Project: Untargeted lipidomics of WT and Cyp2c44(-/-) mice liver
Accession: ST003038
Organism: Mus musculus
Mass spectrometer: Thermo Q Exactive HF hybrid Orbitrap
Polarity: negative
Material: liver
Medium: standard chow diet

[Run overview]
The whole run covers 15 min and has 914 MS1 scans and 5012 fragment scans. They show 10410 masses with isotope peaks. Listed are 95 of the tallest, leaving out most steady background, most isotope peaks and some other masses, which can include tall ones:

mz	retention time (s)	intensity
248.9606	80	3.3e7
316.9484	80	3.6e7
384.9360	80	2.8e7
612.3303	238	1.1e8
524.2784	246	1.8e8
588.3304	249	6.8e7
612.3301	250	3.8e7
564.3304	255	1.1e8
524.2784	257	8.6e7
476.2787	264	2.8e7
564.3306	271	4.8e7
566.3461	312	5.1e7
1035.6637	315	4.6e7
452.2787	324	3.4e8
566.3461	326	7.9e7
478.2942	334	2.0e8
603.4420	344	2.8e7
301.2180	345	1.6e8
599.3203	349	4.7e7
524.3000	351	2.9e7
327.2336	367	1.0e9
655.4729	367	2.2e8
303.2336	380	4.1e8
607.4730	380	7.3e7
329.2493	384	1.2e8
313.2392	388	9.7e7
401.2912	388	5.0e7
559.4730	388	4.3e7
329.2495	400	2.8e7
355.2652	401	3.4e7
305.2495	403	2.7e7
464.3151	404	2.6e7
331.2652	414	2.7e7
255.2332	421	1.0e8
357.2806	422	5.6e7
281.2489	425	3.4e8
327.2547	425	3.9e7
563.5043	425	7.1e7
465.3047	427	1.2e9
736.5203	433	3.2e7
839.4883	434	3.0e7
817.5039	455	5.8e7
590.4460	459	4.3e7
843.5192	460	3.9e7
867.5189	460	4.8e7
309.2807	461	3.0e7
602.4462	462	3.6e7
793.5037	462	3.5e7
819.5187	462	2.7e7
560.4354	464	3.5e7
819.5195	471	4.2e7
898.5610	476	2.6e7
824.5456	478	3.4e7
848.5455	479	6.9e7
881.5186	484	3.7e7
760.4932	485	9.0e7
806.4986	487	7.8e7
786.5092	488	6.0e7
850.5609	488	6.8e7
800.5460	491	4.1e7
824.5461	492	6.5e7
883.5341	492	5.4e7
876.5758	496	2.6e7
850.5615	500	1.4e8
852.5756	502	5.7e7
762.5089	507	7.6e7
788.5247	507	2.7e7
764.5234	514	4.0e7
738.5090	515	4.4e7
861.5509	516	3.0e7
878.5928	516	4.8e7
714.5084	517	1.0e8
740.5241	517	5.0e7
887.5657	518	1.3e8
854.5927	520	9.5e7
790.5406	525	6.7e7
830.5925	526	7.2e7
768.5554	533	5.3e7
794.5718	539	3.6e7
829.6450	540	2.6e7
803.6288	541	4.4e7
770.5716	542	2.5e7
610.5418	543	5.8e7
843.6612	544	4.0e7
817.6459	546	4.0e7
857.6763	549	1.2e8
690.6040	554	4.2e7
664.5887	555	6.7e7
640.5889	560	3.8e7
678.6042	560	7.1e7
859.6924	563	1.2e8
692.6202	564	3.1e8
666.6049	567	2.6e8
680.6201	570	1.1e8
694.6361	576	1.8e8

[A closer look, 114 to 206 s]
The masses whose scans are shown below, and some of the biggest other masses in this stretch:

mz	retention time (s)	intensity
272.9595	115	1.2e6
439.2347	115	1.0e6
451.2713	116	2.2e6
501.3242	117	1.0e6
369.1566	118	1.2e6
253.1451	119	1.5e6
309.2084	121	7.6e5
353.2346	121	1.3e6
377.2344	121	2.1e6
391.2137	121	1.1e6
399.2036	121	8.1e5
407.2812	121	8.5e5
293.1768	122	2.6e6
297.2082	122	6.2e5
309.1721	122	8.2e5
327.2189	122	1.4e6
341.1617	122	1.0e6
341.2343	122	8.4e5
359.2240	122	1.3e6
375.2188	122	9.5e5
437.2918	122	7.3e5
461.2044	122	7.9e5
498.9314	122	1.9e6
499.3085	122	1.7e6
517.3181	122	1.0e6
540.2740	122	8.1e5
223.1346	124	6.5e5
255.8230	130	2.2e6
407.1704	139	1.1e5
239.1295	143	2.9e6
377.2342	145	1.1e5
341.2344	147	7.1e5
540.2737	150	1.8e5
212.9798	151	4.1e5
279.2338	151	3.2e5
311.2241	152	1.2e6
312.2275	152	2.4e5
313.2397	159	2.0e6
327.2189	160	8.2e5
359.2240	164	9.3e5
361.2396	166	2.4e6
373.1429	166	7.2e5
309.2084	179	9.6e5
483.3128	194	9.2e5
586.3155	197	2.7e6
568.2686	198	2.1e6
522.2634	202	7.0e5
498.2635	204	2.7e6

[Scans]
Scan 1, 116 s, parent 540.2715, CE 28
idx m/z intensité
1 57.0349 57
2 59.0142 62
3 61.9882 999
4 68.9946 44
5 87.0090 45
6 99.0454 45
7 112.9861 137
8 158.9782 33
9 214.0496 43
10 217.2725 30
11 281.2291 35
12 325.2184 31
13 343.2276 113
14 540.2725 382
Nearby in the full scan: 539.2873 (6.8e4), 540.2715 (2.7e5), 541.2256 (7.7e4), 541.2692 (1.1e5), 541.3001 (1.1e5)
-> Small ions: 59.0142 C2H3O2-, 57.0349 C3H5O-.

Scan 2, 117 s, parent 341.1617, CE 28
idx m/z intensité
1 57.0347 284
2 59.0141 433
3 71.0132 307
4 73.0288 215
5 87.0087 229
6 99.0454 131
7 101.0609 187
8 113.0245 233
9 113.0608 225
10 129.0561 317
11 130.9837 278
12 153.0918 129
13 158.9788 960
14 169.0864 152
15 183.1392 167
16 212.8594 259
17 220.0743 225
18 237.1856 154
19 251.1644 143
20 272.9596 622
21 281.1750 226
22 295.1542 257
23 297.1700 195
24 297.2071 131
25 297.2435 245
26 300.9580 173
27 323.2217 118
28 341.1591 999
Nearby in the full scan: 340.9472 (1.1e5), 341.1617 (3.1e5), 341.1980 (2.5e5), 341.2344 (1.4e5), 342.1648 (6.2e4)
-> Composition C17H25O7-; not identified further. A better scan would help confirm this. (p = 0.96) The spectrum may be mixed.

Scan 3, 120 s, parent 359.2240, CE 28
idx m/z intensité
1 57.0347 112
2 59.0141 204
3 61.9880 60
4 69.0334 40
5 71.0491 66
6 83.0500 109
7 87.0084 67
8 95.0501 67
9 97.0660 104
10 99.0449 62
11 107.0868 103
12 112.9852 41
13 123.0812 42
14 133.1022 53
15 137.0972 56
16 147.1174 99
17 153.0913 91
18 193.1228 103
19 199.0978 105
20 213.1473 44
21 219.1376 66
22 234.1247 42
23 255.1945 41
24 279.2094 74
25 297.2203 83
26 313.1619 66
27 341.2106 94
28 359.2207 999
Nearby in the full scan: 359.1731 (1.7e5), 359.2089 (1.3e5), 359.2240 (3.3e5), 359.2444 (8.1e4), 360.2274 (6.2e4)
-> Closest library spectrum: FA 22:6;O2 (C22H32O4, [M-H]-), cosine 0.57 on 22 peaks; too weak to name it. Small ions: 107.0868 C8H11-, 97.0660 C6H9O-, 87.0084 C3H3O3-, 59.0141 C2H3O2-, 57.0347 C3H5O-. The spectrum may be mixed.

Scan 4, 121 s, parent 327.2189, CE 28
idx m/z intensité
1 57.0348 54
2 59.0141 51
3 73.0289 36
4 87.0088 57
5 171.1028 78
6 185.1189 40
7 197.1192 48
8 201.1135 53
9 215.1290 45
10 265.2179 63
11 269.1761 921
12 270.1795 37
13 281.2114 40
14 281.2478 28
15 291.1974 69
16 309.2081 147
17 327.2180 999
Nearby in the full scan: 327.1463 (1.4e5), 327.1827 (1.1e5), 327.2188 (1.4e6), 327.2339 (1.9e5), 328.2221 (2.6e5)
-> Tentative composition C18H31O5-. (p = 0.76)

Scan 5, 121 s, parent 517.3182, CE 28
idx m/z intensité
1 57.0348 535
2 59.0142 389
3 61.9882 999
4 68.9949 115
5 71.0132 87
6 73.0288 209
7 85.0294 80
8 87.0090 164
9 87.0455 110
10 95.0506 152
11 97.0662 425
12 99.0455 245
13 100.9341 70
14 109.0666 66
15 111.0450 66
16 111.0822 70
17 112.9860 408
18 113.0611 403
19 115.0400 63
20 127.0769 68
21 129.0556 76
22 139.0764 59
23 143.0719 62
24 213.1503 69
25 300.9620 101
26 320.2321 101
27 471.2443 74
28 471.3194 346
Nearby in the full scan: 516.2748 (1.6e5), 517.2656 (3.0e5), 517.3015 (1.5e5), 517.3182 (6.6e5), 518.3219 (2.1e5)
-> Small ions: 113.0611 C6H9O2-, 99.0455 C5H7O2-, 97.0662 C6H9O-, 59.0142 C2H3O2-, 57.0348 C3H5O-. The spectrum may be mixed.

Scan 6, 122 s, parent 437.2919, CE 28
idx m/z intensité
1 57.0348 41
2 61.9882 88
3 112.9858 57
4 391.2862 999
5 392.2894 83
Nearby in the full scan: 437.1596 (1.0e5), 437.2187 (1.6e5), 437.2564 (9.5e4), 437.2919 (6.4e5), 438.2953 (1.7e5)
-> Composition C25H41O6-; not identified further. (p = 0.96)

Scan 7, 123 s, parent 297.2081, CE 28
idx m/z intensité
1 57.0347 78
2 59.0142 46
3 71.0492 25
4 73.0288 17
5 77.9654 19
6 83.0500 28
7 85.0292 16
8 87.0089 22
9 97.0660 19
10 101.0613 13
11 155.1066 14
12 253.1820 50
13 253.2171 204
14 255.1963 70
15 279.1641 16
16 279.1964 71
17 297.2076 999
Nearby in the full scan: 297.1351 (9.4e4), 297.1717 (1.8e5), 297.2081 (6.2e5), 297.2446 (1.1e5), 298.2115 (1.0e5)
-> Composition C17H29O4-; not identified further. (p = 0.98)

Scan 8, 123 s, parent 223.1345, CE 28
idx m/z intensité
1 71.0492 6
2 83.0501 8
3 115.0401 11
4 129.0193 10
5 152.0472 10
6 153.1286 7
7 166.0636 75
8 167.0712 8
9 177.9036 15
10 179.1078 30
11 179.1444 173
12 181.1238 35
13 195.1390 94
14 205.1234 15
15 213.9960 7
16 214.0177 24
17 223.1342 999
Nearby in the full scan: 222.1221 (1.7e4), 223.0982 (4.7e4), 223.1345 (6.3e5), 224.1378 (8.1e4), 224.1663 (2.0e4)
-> Composition C13H19O3-; not identified further. (p = 1.00)

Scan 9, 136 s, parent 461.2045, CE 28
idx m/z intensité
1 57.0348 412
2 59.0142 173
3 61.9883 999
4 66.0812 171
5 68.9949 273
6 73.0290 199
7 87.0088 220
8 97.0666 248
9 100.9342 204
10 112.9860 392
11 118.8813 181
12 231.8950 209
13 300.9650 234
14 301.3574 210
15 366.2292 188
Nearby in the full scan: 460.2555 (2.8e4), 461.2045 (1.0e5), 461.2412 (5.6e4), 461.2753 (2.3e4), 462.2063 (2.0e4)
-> Tentative composition C21H33O11-. A better scan would help confirm this. Much of the strong signal is not assigned to this ion. The spectrum may be mixed.

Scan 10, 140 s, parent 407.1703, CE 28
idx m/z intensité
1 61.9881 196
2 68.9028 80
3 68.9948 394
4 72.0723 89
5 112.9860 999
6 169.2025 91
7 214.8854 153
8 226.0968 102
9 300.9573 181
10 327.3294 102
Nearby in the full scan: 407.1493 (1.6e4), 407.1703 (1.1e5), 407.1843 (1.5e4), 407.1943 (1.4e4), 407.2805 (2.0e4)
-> Tentative composition C19H26F3O6-. Another ion of the same compound would help confirm this. (p = 0.87)

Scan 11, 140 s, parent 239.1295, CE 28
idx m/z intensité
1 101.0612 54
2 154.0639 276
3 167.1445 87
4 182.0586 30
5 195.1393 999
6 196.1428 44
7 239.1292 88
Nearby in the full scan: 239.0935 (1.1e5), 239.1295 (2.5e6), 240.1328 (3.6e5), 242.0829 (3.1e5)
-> Composition C13H19O4-; not identified further. (p = 0.99)

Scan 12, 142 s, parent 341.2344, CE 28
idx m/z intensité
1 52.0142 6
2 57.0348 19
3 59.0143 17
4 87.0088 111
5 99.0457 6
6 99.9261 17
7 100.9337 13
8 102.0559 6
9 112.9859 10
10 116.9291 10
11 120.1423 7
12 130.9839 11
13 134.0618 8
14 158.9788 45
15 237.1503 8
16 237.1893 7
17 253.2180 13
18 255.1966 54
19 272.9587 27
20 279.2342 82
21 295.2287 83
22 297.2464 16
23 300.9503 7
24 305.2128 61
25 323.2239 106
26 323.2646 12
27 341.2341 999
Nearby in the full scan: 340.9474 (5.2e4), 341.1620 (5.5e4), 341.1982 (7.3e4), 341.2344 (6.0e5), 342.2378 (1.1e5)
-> Tentative composition C19H33O5-. (p = 0.83)

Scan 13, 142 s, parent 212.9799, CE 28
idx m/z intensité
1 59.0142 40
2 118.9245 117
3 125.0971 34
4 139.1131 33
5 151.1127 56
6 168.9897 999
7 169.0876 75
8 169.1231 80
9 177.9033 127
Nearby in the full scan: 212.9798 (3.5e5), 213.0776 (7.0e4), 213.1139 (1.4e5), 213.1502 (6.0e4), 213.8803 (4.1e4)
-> [M-H]- of C4HF7O2; probably PFBA, O=C(O)C(F)(F)C(F)(F)C(F)(F)F or a near isomer. (p = 0.83) The spectrum may be mixed.
Candidates for C4HF7O2 [M-H]-, with the chance of each:
- PFBA, O=C(O)C(F)(F)C(F)(F)C(F)(F)F 0.48
- none of these 0.52

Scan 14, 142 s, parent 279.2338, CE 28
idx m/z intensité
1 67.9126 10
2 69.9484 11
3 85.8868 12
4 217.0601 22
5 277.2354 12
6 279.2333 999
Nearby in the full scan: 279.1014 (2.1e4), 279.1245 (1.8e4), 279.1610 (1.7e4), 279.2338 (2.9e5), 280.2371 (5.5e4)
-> Tentative composition C18H31O2-.

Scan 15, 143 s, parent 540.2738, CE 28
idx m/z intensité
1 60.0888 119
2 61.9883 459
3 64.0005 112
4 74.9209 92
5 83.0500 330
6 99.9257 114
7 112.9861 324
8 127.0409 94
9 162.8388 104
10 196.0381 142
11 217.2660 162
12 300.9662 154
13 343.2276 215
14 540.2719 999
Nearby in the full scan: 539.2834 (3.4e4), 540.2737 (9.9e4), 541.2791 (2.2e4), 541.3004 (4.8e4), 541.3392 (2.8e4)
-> Composition C27H43NO8P-; not identified further. (p = 0.95) Class: Glycerophospholipids. A better scan would help confirm this.

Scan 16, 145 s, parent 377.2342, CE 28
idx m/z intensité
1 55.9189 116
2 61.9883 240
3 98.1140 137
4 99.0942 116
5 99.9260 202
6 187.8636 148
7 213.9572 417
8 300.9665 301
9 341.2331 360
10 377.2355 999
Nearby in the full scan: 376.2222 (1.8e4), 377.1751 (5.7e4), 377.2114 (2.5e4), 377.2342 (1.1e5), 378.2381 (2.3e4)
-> Tentative composition C22H33O5-. Much of the strong signal is not assigned to this ion. The spectrum may be mixed.

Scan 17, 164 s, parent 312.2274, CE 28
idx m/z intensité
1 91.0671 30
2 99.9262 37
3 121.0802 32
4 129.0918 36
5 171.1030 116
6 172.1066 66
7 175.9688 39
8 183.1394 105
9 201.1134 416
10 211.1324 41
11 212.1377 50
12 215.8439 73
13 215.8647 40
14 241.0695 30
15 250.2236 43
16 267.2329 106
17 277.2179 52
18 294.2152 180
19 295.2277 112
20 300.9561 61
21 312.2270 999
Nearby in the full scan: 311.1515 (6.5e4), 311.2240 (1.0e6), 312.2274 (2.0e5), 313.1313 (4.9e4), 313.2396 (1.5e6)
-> Ion C18H31O4-, likely [M-H]- of C18H32O4; structure open. The selected precursor is its M+1 isotope peak. (p = 0.77)

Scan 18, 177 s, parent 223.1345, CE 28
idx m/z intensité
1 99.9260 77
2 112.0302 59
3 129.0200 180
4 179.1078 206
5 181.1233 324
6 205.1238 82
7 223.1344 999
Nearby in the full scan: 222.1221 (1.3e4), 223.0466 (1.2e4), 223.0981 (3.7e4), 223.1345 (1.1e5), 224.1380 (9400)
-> Composition C13H19O3-; not identified further. (p = 1.00)

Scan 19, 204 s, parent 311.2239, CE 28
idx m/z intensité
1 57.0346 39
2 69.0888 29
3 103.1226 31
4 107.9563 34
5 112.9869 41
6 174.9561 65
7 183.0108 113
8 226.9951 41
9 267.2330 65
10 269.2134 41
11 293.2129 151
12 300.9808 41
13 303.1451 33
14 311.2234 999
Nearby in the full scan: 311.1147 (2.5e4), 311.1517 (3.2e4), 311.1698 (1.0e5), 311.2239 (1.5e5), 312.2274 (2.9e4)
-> Ion C18H31O4-, likely [M-H]- of C18H32O4; structure open. The spectrum may be mixed.

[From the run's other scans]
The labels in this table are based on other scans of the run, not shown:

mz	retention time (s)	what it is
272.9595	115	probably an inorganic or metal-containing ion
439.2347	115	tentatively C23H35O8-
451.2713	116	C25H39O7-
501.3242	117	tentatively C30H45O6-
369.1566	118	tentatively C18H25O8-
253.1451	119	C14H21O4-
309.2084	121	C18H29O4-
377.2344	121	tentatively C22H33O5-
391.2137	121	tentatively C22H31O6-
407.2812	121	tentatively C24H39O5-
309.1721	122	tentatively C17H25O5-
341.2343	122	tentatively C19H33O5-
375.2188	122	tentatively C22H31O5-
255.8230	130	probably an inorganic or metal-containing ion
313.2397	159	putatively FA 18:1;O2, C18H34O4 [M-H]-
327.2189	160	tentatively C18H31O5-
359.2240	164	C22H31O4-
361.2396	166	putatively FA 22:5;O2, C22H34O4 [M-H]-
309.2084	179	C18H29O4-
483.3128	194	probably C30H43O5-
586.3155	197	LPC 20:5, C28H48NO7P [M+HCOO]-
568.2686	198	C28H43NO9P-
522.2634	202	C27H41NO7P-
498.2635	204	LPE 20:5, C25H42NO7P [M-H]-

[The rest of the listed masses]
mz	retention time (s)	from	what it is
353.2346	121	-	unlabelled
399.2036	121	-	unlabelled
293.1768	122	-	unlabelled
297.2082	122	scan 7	C17H29O4-
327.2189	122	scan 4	tentatively C18H31O5-
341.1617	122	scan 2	probably C17H25O7- (the spectrum may be mixed)
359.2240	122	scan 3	unlabelled
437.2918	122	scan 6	C25H41O6-
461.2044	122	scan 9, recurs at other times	tentatively C21H33O11- (the spectrum may be mixed) (perhaps background, or a peak's tail)
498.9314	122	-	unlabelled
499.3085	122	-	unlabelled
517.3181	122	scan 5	unlabelled
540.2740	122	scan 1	unlabelled
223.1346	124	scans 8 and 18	C13H19O3-
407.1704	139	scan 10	tentatively C19H26F3O6-
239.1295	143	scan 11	C13H19O4-
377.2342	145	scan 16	tentatively C22H33O5- (the spectrum may be mixed)
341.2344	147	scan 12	tentatively C19H33O5-
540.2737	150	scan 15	probably C27H43NO8P-
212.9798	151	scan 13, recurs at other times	likely PFBA or an isomer, C4HF7O2 [M-H]- (the spectrum may be mixed), usually a lab contaminant (perhaps background, or a peak's tail)
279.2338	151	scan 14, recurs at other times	tentatively C18H31O2- (perhaps background, or a peak's tail)
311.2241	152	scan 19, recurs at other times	probably C18H32O4 [M-H]- (the spectrum may be mixed) (perhaps background, or a peak's tail)
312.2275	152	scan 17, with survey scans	probably an isotope peak of 311.2241
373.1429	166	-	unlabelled